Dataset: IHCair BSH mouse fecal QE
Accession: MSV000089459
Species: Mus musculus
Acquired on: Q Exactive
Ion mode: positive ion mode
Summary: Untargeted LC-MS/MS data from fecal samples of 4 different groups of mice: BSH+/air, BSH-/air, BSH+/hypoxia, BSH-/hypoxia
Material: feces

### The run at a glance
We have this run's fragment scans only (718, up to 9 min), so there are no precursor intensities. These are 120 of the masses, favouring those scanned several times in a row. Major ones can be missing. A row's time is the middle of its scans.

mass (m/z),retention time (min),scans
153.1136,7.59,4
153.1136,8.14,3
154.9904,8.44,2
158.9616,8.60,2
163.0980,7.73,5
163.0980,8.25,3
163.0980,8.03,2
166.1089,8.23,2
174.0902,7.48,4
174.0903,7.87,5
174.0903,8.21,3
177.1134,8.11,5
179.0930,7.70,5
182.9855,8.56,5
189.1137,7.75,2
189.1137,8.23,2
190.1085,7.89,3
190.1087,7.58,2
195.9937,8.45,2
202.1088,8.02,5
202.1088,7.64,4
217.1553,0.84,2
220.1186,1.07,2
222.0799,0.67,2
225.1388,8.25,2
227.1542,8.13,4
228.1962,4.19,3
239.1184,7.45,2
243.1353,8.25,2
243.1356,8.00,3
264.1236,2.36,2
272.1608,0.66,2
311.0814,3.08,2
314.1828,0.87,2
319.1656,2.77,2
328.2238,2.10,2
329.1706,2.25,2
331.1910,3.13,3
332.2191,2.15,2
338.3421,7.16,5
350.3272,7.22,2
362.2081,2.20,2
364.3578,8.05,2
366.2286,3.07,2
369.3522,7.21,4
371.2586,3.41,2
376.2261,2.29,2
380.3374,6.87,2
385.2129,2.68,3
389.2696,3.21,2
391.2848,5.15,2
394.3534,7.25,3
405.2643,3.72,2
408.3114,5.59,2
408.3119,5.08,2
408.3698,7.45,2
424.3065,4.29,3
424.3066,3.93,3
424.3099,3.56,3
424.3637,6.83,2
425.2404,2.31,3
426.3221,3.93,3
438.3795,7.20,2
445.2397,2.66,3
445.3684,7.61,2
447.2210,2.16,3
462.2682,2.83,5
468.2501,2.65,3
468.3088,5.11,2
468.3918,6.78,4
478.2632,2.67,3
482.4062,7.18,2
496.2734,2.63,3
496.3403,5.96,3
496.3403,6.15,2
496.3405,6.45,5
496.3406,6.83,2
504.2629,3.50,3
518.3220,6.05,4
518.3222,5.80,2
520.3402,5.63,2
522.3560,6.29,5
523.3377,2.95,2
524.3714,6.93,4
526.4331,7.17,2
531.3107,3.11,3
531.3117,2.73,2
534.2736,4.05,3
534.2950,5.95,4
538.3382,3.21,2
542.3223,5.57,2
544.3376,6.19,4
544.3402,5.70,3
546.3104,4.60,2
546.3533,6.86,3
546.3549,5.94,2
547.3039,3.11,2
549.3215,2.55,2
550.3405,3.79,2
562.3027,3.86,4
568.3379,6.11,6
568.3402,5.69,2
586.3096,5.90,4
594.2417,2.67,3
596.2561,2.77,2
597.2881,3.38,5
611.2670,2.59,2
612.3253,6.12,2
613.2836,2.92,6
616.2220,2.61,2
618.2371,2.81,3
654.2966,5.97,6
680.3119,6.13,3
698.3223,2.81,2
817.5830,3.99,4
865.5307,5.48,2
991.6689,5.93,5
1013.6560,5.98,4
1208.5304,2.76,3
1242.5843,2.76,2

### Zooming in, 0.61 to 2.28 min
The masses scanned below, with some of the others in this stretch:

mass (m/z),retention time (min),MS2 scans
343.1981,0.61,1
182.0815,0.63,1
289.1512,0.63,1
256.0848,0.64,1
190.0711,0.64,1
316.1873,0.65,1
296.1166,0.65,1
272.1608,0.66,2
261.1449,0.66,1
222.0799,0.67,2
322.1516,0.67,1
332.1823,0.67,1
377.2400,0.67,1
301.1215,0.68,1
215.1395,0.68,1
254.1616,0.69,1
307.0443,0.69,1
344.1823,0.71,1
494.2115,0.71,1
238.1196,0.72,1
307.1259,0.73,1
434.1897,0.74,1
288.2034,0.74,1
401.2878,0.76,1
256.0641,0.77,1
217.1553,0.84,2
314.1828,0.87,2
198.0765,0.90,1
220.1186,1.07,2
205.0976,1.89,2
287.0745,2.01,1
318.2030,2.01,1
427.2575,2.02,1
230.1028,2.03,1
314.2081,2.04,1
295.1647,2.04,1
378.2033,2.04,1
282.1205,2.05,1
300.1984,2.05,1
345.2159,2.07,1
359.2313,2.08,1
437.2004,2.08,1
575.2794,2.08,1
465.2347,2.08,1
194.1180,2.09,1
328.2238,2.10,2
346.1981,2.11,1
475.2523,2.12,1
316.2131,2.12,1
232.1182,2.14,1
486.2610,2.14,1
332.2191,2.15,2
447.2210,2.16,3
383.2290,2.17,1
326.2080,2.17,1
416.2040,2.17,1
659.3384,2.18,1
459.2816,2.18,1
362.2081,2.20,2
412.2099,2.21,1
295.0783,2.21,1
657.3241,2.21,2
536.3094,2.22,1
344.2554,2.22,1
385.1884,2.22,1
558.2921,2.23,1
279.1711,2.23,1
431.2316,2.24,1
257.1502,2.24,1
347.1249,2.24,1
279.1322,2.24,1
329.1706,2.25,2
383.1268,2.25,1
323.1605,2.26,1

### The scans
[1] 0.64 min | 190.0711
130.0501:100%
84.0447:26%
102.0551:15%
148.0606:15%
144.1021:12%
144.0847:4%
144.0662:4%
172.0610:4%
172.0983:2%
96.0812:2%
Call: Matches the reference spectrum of N-acetyl-dl-glutamic acid. Formula C7H11NO5, ion [M+H]+, structure CC(=O)NC(CCC(=O)O)C(=O)O.
Fragment ions:
- 172.0610 C7H10NO4+ loss of H2O
- 148.0606 C5H10NO4+ loss of C2H2O
- 144.0662 C6H10NO3+ loss of CH2O2
- 130.0501 C5H8NO3+ loss of C2H4O2
- 102.0551 C4H8NO2+ loss of C3H4O3
- 84.0447 C4H6NO+

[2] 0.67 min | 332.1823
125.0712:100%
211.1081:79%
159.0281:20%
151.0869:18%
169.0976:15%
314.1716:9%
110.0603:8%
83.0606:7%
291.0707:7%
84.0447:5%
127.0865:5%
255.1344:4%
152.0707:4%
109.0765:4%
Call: C14H26N3O6+; most likely C14H25N3O6 as [M+H]+. No structure assigned. (p = 0.75).
Fragment ions:
- 314.1716 C14H24N3O5+ loss of H2O
- 255.1344 C12H19N2O4+ loss of C2H7NO2
- 211.1081 C10H15N2O3+
- 169.0976 C8H13N2O2+
- 159.0281 C6H7O5+
- 151.0869 C8H11N2O+
- 127.0865 C6H11N2O+
- 125.0712 C6H9N2O+
- 110.0603 C6H8NO+
- 84.0447 C4H6NO+
- 83.0606 C4H7N2+

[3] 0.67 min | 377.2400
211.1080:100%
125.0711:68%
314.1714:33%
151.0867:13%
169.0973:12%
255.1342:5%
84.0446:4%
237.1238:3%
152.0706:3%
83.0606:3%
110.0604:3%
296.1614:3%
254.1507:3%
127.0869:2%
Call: Low-mass fragments fit 169.0973 C8H13N2O2+, 151.0867 C8H11N2O+, 125.0711 C6H9N2O+. No confident formula. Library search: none.

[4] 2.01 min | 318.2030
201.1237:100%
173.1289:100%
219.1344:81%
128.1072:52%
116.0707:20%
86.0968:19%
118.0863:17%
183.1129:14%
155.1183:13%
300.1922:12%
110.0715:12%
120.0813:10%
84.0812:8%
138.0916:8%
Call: C14H28N3O5+; most likely C14H27N3O5 as [M+H]+. No structure assigned. (p = 0.99).
Fragment ions:
- 300.1922 C14H26N3O4+ loss of H2O
- 219.1344 C9H19N2O4+ loss of C5H9NO
- 201.1237 C9H17N2O3+
- 183.1129 C9H15N2O2+
- 173.1289 C8H17N2O2+
- 155.1183 C8H15N2O+
- 138.0916 C8H12NO+
- 128.1072 C7H14NO+
- 120.0813 C8H10N+
- 118.0863 C5H12NO2+
- 116.0707 C5H10NO2+
- 110.0715 C5H8N3+
- 86.0968 C5H12N+
- 84.0812 C5H10N+
Structure candidates for C14H27N3O5 [M+H]+, most likely first:
- 0.24 Val-Thr-Val, CC(C)C(N)C(=O)NC(C(=O)NC(C(=O)O)C(C)C)C(C)O
- 0.76 other

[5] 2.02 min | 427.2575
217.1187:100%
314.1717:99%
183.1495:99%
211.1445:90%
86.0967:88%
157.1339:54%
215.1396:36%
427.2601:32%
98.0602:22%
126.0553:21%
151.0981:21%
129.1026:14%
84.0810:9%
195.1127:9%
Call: C20H35N4O6+; most likely C20H34N4O6 as [M+H]+. No structure assigned. (p = 0.97). Class: Polypeptides.
Fragment ions:
- 427.2601 C20H35N4O6+ (precursor)
- 314.1717 C14H24N3O5+
- 217.1187 C9H17N2O4+
- 215.1396 C10H19N2O3+
- 211.1445 C11H19N2O2+
- 195.1127 C10H15N2O2+
- 183.1495 C10H19N2O+
- 157.1339 C8H17N2O+
- 151.0981 C7H11N4+
- 129.1026 C6H13N2O+
- 126.0553 C6H8NO2+
- 98.0602 C5H8NO+
- 86.0967 C5H12N+
- 84.0810 C5H10N+
Structure candidates for C20H34N4O6 [M+H]+, most likely first:
- 0.12 CC(C)CC(N)C(=O)N1CCCC1C(=O)N1CCCC1C(=O)NC(C(=O)O)C(C)O (in silico)
- 0.08 CCC(C)C(N)C(=O)N1CCCC1C(=O)N1CCCC1C(=O)NC(C(=O)O)C(C)O (in silico)
- 0.80 other

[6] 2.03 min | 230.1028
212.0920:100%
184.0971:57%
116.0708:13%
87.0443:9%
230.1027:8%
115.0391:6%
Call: [M+H]+ of C10H15NO5, probably 1-(4-carboxybutanoyl)pyrrolidine-2-carboxylic acid, O=C(O)CCCC(=O)N1CCCC1C(=O)O. (p = 0.72).
Fragment ions:
- 230.1027 C10H16NO5+ (precursor)
- 212.0920 C10H14NO4+ loss of H2O
- 184.0971 C9H14NO3+ loss of CH2O2
- 116.0708 C5H10NO2+
- 115.0391 C5H7O3+
- 87.0443 C4H7O2+
Structure candidates for C10H15NO5 [M+H]+, most likely first:
- 0.72 1-(4-carboxybutanoyl)pyrrolidine-2-carboxylic acid, O=C(O)CCCC(=O)N1CCCC1C(=O)O
- 0.03 1-[(3R)-3-carboxybutanoyl]pyrrolidine-2-carboxylic acid, CC(CC(=O)N1CCCC1C(=O)O)C(=O)O
- 0.25 other

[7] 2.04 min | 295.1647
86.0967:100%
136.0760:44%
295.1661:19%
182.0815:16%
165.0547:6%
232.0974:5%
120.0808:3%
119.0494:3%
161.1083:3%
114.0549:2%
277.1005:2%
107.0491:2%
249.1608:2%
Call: Tentatively H-Leu-Tyr-OH, CC(C)CC(N)C(=O)NC(Cc1ccc(O)cc1)C(=O)O or a related isomer (C15H22N2O4, [M+H]+). (p = 0.63).
Fragment ions:
- 295.1661 C15H23N2O4+ (precursor)
- 232.0974 C13H14NO3+
- 182.0815 C9H12NO3+
- 165.0547 C9H9O3+
- 136.0760 C8H10NO+
- 86.0967 C5H12N+

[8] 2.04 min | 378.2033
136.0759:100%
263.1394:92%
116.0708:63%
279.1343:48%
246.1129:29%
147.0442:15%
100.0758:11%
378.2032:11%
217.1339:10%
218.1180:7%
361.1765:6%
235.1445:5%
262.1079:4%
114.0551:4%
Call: Tentatively Val-Tyr-Pro, CC(C)C(N)C(=O)NC(Cc1ccc(O)cc1)C(=O)N1CCCC1C(=O)O or a related isomer (C19H27N3O5, [M+H]+). (p = 0.52).
Fragment ions:
- 378.2032 C19H28N3O5+ (precursor)
- 361.1765 C19H25N2O5+ loss of NH3
- 279.1343 C14H19N2O4+ loss of C5H9NO
- 263.1394 C14H19N2O3+
- 262.1079 C14H16NO4+
- 246.1129 C14H16NO3+
- 235.1445 C13H19N2O2+
- 218.1180 C13H16NO2+
- 217.1339 C13H17N2O+
- 147.0442 C9H7O2+
- 136.0759 C8H10NO+
- 116.0708 C5H10NO2+
- 100.0758 C5H10NO+
Structure candidates for C19H27N3O5 [M+H]+, most likely first:
- 0.13 Val-Tyr-Pro, CC(C)C(N)C(=O)NC(Cc1ccc(O)cc1)C(=O)N1CCCC1C(=O)O
- 0.11 NCCCCC(=O)NC(Cc1ccc(O)cc1)C(=O)N1CCCC1C(=O)O (in silico)
- 0.07 Tyr-Val-Pro, CC(C)C(NC(=O)C(N)Cc1ccc(O)cc1)C(=O)N1CCCC1C(=O)O
- 0.69 other

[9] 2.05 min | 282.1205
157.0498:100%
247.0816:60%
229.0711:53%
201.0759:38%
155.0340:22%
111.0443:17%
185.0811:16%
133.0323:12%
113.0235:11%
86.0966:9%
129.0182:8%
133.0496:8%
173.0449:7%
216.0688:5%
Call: Low-mass fragments fit 111.0443 C6H7O2+, 86.0966 C5H12N+. No confident formula. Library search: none.

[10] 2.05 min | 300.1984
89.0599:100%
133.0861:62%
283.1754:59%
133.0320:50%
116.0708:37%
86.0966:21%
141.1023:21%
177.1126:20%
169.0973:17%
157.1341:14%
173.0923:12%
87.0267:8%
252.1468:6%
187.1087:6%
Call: Low-mass fragments fit 116.0708 C5H10NO2+, 89.0599 C4H9O2+, 86.0966 C5H12N+. No confident formula. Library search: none.

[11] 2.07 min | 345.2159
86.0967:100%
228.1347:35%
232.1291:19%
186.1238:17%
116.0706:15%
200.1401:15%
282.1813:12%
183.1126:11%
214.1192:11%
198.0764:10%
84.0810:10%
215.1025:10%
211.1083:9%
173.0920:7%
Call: Low-mass fragments fit 173.0920 C7H13N2O3+, 116.0706 C5H10NO2+, 86.0967 C5H12N+, 84.0810 C5H10N+. No confident formula. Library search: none.

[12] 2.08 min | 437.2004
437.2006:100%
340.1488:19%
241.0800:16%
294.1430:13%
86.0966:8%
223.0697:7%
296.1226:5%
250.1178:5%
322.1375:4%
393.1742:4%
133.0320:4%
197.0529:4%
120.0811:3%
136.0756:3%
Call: C18H30N4NaO7+; most likely C18H30N4O7 as [M+Na]+. No structure assigned. (p = 0.96).
Fragment ions:
- 437.2006 C18H30N4NaO7+ (precursor)
- 393.1742 C16H26N4NaO6+ loss of C2H4O
- 340.1488 C13H23N3NaO6+ loss of C5H7NO
- 322.1375 C13H21N3NaO5+
- 296.1226 C11H19N3NaO5+
- 294.1430 C12H21N3NaO4+
- 241.0800 C8H14N2NaO5+
- 223.0697 C8H12N2NaO4+
- 136.0756 C8H10NO+
- 120.0811 C8H10N+
- 86.0966 C5H12N+

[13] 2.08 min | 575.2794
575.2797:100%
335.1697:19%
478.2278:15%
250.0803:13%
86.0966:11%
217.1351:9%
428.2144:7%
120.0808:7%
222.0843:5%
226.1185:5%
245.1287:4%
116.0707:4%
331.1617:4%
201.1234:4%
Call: Low-mass fragments fit 120.0808 C8H10N+, 116.0707 C5H10NO2+, 86.0966 C5H12N+. No confident formula. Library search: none.

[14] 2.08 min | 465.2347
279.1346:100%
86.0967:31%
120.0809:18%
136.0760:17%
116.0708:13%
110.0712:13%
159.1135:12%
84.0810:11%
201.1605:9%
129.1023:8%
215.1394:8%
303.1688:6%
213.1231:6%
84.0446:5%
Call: C22H33N4O7+; most likely C22H32N4O7 as [M+H]+. No structure assigned. A better scan would help confirm this. (p = 0.88).
Fragment ions:
- 279.1346 C14H19N2O4+
- 215.1394 C10H19N2O3+
- 213.1231 C10H17N2O3+
- 201.1605 C10H21N2O2+
- 159.1135 C7H15N2O2+
- 136.0760 C8H10NO+
- 129.1023 C6H13N2O+
- 120.0809 C8H10N+
- 116.0708 C5H10NO2+
- 110.0712 C5H8N3+
- 86.0967 C5H12N+
- 84.0810 C5H10N+
- 84.0446 C4H6NO+

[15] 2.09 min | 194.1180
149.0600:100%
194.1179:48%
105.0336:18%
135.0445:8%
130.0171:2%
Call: Ion formula C11H16NO2+; adduct and structure open. (p = 1.00).
Fragment ions:
- 194.1179 C11H16NO2+ (precursor)
- 149.0600 C9H9O2+ loss of C2H7N
- 135.0445 C8H7O2+ loss of C3H9N
- 105.0336 C7H5O+ loss of C4H11NO

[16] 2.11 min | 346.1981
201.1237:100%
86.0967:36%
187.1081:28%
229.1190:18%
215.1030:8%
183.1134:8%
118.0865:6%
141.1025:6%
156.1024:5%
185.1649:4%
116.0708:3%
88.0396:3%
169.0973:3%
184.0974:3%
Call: Tentatively Asp-Leu-Val, CC(C)CC(NC(=O)C(N)CC(=O)O)C(=O)NC(C(=O)O)C(C)C or a related isomer (C15H27N3O6, [M+H]+). (p = 0.52).
Fragment ions:
- 229.1190 C10H17N2O4+
- 215.1030 C9H15N2O4+
- 201.1237 C9H17N2O3+
- 187.1081 C8H15N2O3+
- 185.1649 C10H21N2O+
- 183.1134 C9H15N2O2+
- 156.1024 C8H14NO2+
- 141.1025 C7H13N2O+
- 118.0865 C5H12NO2+
- 86.0967 C5H12N+
Structure candidates for C15H27N3O6 [M+H]+, most likely first:
- 0.08 Asp-Leu-Val, CC(C)CC(NC(=O)C(N)CC(=O)O)C(=O)NC(C(=O)O)C(C)C
- 0.07 Asp-Ile-Val, CCC(C)C(NC(=O)C(N)CC(=O)O)C(=O)NC(C(=O)O)C(C)C
- 0.85 other

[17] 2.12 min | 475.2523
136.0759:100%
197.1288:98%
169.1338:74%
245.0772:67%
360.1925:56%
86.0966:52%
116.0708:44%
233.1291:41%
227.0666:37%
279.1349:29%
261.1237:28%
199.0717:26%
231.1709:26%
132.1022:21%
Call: Low-mass fragments fit 169.1338 C9H17N2O+, 136.0759 C8H10NO+, 132.1022 C6H14NO2+, 116.0708 C5H10NO2+, 86.0966 C5H12N+. Ranked ion formulas (unconfirmed): C19H35N6O8+, score 0.10. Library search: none.

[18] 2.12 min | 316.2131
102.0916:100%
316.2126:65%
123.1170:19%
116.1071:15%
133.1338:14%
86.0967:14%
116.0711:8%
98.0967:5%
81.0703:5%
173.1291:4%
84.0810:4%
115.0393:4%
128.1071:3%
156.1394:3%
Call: C16H30NO5+; most likely C16H29NO5 as [M+H]+. No structure assigned. A better scan would help confirm this. (p = 0.81).
Fragment ions:
- 316.2126 C16H30NO5+ (precursor)
- 123.1170 C9H15+
- 116.1071 C6H14NO+
- 116.0711 C5H10NO2+
- 102.0916 C5H12NO+
- 98.0967 C6H12N+
- 86.0967 C5H12N+
- 81.0703 C6H9+
Structure candidates for C16H29NO5 [M+H]+, most likely first:
- 0.09 COC(=O)CCC(=O)OCCN1C(C)(C)CC(O)CC1(C)C
- 0.03 CC1(C)CC(OC(=O)CCCC(=O)O)CC(C)(C)N1CCO (in silico)
- 0.88 other

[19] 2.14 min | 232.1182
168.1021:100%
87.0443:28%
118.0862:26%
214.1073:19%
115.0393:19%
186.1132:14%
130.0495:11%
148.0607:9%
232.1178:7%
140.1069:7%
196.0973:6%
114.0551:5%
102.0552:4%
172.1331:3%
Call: [M+H]+ of C10H17NO5, probably CC(C)C(NC(=O)CCCC(=O)O)C(=O)O. (p = 0.73).
Fragment ions:
- 232.1178 C10H18NO5+ (precursor)
- 214.1073 C10H16NO4+ loss of H2O
- 196.0973 C10H14NO3+ loss of 2 H2O
- 186.1132 C9H16NO3+ loss of CH2O2
- 168.1021 C9H14NO2+ loss of CH2O2 + H2O
- 148.0607 C5H10NO4+ loss of C5H8O
- 140.1069 C8H14NO+ loss of C2H4O4
- 130.0495 C5H8NO3+
- 118.0862 C5H12NO2+
- 115.0393 C5H7O3+
- 114.0551 C5H8NO2+
- 87.0443 C4H7O2+
Structure candidates for C10H17NO5 [M+H]+, most likely first:
- 0.73 CC(C)C(NC(=O)CCCC(=O)O)C(=O)O
- 0.04 5-[[(1R)-1-carboxybutyl]amino]-5-oxopentanoic acid, CCCC(NC(=O)CCCC(=O)O)C(=O)O
- 0.23 other

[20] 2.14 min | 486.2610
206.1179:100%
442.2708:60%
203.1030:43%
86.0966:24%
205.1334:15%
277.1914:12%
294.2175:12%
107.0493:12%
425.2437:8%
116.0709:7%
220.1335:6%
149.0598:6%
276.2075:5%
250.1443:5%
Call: Precursor loses CO2 to 442.2708. Low-mass fragments fit 116.0709 C5H10NO2+, 107.0493 C7H7O+, 86.0966 C5H12N+. Ranked ion formulas (unconfirmed): C26H36N3O6+, score 0.15. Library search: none.

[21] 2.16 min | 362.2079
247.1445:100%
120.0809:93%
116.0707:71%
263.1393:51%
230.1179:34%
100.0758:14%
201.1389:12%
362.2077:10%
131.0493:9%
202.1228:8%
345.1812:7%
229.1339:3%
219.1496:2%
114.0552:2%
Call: Tentatively Val-Phe-Pro, CC(C)C(N)C(=O)NC(Cc1ccccc1)C(=O)N1CCCC1C(=O)O or a related isomer (C19H27N3O4, [M+H]+). (p = 0.52).
Fragment ions:
- 362.2077 C19H28N3O4+ (precursor)
- 345.1812 C19H25N2O4+ loss of NH3
- 263.1393 C14H19N2O3+ loss of C5H9NO
- 247.1445 C14H19N2O2+
- 230.1179 C14H16NO2+
- 202.1228 C13H16NO+
- 201.1389 C13H17N2+
- 131.0493 C9H7O+
- 120.0809 C8H10N+
- 116.0707 C5H10NO2+
- 100.0758 C5H10NO+

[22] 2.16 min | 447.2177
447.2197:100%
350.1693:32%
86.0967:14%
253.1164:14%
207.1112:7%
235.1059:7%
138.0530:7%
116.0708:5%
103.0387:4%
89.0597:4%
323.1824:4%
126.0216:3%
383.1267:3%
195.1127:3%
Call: Low-mass fragments fit 116.0708 C5H10NO2+, 103.0387 C4H7O3+, 89.0597 C4H9O2+, 86.0967 C5H12N+. No confident formula. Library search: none.

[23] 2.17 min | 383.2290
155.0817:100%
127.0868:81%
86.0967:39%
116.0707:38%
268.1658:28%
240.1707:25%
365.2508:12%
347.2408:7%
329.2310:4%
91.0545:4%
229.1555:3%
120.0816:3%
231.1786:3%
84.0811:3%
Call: C18H31N4O5+; most likely C18H30N4O5 as [M+H]+. No structure assigned. (p = 0.96). Class: Polypeptides.
Fragment ions:
- 268.1658 C13H22N3O3+
- 240.1707 C12H22N3O2+
- 155.0817 C7H11N2O2+
- 127.0868 C6H11N2O+
- 116.0707 C5H10NO2+
- 86.0967 C5H12N+
Structure candidates for C18H30N4O5 [M+H]+, most likely first:
- 0.18 CCC(C)C(NC(=O)C1CCCN1C(=O)CN)C(=O)N1CCCC1C(=O)O
- 0.08 CC(C)CC(NC(=O)C1CCCN1C(=O)CN)C(=O)N1CCCC1C(=O)O (in silico)
- 0.74 other

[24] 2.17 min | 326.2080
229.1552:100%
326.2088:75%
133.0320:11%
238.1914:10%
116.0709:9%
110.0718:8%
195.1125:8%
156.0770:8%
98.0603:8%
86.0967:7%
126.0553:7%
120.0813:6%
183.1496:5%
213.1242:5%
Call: Tentatively Pro-Pro-Ile, CCC(C)C(NC(=O)C1CCCN1C(=O)C1CCCN1)C(=O)O or a related isomer (C16H27N3O4, [M+H]+). (p = 0.51).
Fragment ions:
- 326.2088 C16H28N3O4+ (precursor)
- 238.1914 C13H24N3O+ loss of C3H4O3
- 229.1552 C11H21N2O3+ loss of C5H7NO
- 213.1242 C10H17N2O3+
- 195.1125 C10H15N2O2+
- 183.1496 C10H19N2O+
- 156.0770 C6H10N3O2+
- 126.0553 C6H8NO2+
- 120.0813 C8H10N+
- 116.0709 C5H10NO2+
- 110.0718 C5H8N3+
- 98.0603 C5H8NO+
- 86.0967 C5H12N+
Structure candidates for C16H27N3O4 [M+H]+, most likely first:
- 0.34 Pro-Pro-Ile, CCC(C)C(NC(=O)C1CCCN1C(=O)C1CCCN1)C(=O)O
- 0.66 other

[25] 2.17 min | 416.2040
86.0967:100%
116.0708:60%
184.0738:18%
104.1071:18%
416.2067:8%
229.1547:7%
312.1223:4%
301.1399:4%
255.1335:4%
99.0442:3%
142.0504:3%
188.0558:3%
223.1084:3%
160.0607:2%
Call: Low-mass fragments fit 116.0708 C5H10NO2+, 104.1071 C5H14NO+, 86.0967 C5H12N+. Ranked ion formulas (unconfirmed): C18H30N3O8+, score 0.27. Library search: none.

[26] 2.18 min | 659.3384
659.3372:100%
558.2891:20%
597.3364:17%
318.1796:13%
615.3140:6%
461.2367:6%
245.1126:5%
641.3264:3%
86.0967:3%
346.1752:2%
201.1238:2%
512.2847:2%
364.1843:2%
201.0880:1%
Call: Precursor loses H2O to 641.3264. Low-mass fragments fit 86.0967 C5H12N+. No confident formula. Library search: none.

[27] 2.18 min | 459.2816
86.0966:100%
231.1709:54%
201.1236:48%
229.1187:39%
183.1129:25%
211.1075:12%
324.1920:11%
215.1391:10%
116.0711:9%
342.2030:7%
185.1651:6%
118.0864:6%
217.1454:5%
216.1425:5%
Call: C21H39N4O7+; most likely C21H38N4O7 as [M+H]+. No structure assigned. (p = 0.96).
Fragment ions:
- 342.2030 C16H28N3O5+
- 324.1920 C16H26N3O4+
- 231.1709 C11H23N2O3+
- 229.1187 C10H17N2O4+
- 217.1454 C12H17N4+
- 215.1391 C10H19N2O3+
- 211.1075 C10H15N2O3+
- 201.1236 C9H17N2O3+
- 185.1651 C10H21N2O+
- 183.1129 C9H15N2O2+
- 118.0864 C5H12NO2+
- 116.0711 C5H10NO2+
- 86.0966 C5H12N+
Structure candidates for C21H38N4O7 [M+H]+, most likely first:
- 0.16 CC(C)CC(NC(=O)C(NC(=O)C(N)CCC(=O)O)C(C)C)C(=O)NC(C(=O)O)C(C)C (in silico)
- 0.84 other

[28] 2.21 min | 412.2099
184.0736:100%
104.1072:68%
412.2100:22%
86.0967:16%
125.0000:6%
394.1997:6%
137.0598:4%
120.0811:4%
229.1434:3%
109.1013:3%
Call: Tentatively the lipid LPC 9:1;O (C17H34NO8P, [M+H]+). (p = 0.75).
Fragment ions:
- 412.2100 C17H35NO8P+ (precursor)
- 394.1997 C17H33NO7P+ loss of H2O
- 184.0736 C5H15NO4P+
- 137.0598 C8H9O2+
- 125.0000 C2H6O4P+
- 104.1072 C5H14NO+
- 86.0967 C5H12N+

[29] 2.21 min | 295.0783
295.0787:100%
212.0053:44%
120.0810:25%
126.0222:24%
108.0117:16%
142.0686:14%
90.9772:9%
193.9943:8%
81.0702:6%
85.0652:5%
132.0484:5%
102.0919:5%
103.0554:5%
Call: C10H19N2O4S2+; most likely C10H18N2O4S2 as [M+H]+. No structure assigned. (p = 0.71).
Fragment ions:
- 295.0787 C10H19N2O4S2+ (precursor)
- 212.0053 C5H10NO4S2+ loss of C5H9N
- 193.9943 C5H8NO3S2+
- 142.0686 C7H12NS+
- 132.0484 C5H10NOS+
- 126.0222 C2H8NO3S+
- 120.0810 C8H10N+
- 108.0117 C2H6NO2S+
- 103.0554 C8H7+
- 102.0919 C5H12NO+
- 85.0652 C5H9O+
- 81.0702 C6H9+
Structure candidates for C10H18N2O4S2 [M+H]+, most likely first:
- 0.50 CCC(C)C1=NC(C(=O)NCCS(=O)(=O)O)CS1
- 0.50 other

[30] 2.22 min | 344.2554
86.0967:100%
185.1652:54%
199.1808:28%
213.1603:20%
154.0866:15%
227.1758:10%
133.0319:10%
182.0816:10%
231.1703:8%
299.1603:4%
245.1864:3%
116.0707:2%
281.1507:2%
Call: Tentatively Val-Leu-Ile, CCC(C)C(NC(=O)C(CC(C)C)NC(=O)C(N)C(C)C)C(=O)O or a related isomer (C17H33N3O4, [M+H]+). (p = 0.51).
Fragment ions:
- 231.1703 C11H23N2O3+
- 227.1758 C12H23N2O2+
- 213.1603 C11H21N2O2+
- 199.1808 C11H23N2O+
- 185.1652 C10H21N2O+
- 182.0816 C9H12NO3+
- 154.0866 C8H12NO2+
- 86.0967 C5H12N+

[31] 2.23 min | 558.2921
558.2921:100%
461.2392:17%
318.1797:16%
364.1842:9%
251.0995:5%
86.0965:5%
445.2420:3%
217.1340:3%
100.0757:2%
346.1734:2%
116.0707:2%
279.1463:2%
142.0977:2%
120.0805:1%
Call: Low-mass fragments fit 142.0977 C6H12N3O+, 120.0805 C8H10N+, 116.0707 C5H10NO2+, 100.0757 C5H10NO+, 86.0965 C5H12N+. No confident formula. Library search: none.

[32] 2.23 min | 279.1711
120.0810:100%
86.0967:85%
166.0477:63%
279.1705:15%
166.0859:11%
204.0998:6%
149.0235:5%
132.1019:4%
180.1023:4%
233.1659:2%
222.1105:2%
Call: Tentatively H-Leu-Phe-OH, CC(C)CC(N)C(=O)NC(Cc1ccccc1)C(=O)O or a related isomer (C15H22N2O3, [M+H]+). (p = 0.51).
Fragment ions:
- 279.1705 C15H23N2O3+ (precursor)
- 166.0859 C9H12NO2+
- 149.0235 C8H5O3+
- 132.1019 C6H14NO2+
- 120.0810 C8H10N+
- 86.0967 C5H12N+

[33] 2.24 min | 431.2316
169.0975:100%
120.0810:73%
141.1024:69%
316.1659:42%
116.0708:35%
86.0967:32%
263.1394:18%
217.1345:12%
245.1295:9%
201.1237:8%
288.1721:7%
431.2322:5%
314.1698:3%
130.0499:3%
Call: C22H31N4O5+; most likely C22H30N4O5 as [M+H]+. No structure assigned. (p = 0.97).
Fragment ions:
- 431.2322 C22H31N4O5+ (precursor)
- 316.1659 C17H22N3O3+
- 288.1721 C16H22N3O2+
- 263.1394 C14H19N2O3+
- 245.1295 C14H17N2O2+
- 217.1345 C13H17N2O+
- 201.1237 C9H17N2O3+
- 169.0975 C8H13N2O2+
- 141.1024 C7H13N2O+
- 120.0810 C8H10N+
- 116.0708 C5H10NO2+
- 86.0967 C5H12N+
Structure candidates for C22H30N4O5 [M+H]+, most likely first:
- 0.22 CC(N)C(=O)N1CCCC1C(=O)NC(Cc1ccccc1)C(=O)N1CCCC1C(=O)O (in silico)
- 0.78 other

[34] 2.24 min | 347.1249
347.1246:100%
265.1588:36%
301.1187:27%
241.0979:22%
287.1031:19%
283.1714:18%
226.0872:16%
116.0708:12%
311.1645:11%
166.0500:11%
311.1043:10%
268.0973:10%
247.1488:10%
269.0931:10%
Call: Likely calcium adduct ion: CaC13H25NO7+. (p = 0.54)

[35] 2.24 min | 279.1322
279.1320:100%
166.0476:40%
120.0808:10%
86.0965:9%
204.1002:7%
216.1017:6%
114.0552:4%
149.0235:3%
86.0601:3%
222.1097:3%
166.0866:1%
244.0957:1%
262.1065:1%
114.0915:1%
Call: C12H20N2NaO4+; most likely C12H20N2O4 as [M+Na]+. No structure assigned. This ion alone may not settle the call. (p = 0.85).
Fragment ions:
- 279.1320 C12H20N2NaO4+ (precursor)
- 222.1097 C10H17NNaO3+ loss of C2H3NO
- 204.1002 C10H15NNaO2+ loss of C2H5NO2
- 166.0476 C6H9NNaO3+
- 149.0235 C8H5O3+
- 120.0808 C8H10N+
- 114.0552 C5H8NO2+
- 86.0965 C5H12N+
- 86.0601 C4H8NO+

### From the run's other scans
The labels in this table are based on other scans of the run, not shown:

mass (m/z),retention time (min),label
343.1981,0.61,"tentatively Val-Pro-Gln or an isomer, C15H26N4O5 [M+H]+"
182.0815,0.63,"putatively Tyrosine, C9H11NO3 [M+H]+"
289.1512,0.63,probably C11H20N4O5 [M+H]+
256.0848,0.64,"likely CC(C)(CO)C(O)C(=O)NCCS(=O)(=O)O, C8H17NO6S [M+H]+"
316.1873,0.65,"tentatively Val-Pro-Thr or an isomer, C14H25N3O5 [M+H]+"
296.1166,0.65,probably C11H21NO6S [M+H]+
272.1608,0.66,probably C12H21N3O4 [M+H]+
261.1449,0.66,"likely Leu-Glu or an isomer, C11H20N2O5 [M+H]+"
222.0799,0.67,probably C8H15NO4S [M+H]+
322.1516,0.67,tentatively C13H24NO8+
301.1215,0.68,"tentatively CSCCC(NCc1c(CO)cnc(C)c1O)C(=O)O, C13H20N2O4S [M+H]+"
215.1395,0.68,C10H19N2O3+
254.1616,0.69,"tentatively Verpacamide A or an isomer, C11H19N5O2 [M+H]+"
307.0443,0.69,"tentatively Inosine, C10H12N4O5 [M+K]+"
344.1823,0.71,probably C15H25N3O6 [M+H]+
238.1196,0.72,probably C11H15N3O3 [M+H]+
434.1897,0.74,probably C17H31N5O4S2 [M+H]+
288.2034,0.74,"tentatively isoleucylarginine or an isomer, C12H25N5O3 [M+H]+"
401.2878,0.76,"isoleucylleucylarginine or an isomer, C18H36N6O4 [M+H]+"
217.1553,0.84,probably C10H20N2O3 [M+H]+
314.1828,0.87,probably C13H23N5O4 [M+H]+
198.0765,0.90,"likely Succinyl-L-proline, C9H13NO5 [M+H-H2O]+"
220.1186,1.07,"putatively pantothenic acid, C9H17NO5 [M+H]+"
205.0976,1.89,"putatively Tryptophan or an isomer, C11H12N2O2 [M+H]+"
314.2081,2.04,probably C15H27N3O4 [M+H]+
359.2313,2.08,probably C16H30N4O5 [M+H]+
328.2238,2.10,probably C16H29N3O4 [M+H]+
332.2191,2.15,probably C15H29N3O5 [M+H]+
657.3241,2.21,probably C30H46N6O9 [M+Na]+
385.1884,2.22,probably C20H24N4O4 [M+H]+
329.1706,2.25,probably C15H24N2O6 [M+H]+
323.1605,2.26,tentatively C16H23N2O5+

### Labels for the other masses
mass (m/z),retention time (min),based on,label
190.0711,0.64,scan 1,"putatively N-acetyl-dl-glutamic acid, C7H11NO5 [M+H]+"
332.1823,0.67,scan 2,probably C14H25N3O6 [M+H]+
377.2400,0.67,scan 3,unknown
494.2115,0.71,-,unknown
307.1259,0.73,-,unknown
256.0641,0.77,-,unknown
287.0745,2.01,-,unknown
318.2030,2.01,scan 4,probably C14H27N3O5 [M+H]+
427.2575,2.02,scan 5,probably C20H34N4O6 [M+H]+
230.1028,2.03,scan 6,"likely 1-(4-carboxybutanoyl)pyrrolidine-2-carboxylic acid, C10H15NO5 [M+H]+"
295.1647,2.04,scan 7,"tentatively H-Leu-Tyr-OH or an isomer, C15H22N2O4 [M+H]+"
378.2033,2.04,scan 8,"tentatively Val-Tyr-Pro or an isomer, C19H27N3O5 [M+H]+"
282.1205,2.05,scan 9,unknown
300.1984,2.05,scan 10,unknown
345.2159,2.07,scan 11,unknown
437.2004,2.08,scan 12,probably C18H30N4O7 [M+Na]+
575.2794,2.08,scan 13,unknown
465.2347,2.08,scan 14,probably C22H32N4O7 [M+H]+
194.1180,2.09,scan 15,C11H16NO2+
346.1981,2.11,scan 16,"tentatively Asp-Leu-Val or an isomer, C15H27N3O6 [M+H]+"
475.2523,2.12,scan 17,unknown
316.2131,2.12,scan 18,probably C16H29NO5 [M+H]+
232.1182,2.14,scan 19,"likely CC(C)C(NC(=O)CCCC(=O)O)C(=O)O, C10H17NO5 [M+H]+"
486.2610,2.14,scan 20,unknown
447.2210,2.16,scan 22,unknown
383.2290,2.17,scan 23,probably C18H30N4O5 [M+H]+
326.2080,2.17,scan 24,"tentatively Pro-Pro-Ile or an isomer, C16H27N3O4 [M+H]+"
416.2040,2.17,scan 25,unknown
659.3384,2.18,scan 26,unknown
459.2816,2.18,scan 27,probably C21H38N4O7 [M+H]+
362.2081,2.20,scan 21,"tentatively Val-Phe-Pro or an isomer, C19H27N3O4 [M+H]+"
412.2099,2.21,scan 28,"tentatively LPC 9:1;O, C17H34NO8P [M+H]+"
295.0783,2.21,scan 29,probably C10H18N2O4S2 [M+H]+
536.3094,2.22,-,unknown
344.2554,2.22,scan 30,"tentatively Val-Leu-Ile or an isomer, C17H33N3O4 [M+H]+"
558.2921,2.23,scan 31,unknown
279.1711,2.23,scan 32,"tentatively H-Leu-Phe-OH or an isomer, C15H22N2O3 [M+H]+"
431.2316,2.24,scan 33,probably C22H30N4O5 [M+H]+
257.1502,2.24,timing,probably [M+H]+ of the molecule that gives 279.1322 (C12H20N2O4)
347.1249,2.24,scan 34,probably a calcium adduct ion
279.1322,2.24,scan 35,probably C12H20N2O4 [M+Na]+
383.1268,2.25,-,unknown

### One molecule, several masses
- At 2.24 min, 2 masses probably come from one molecule, C12H20N2O4: 279.1322 [M+Na]+ and 257.1502 [M+H]+.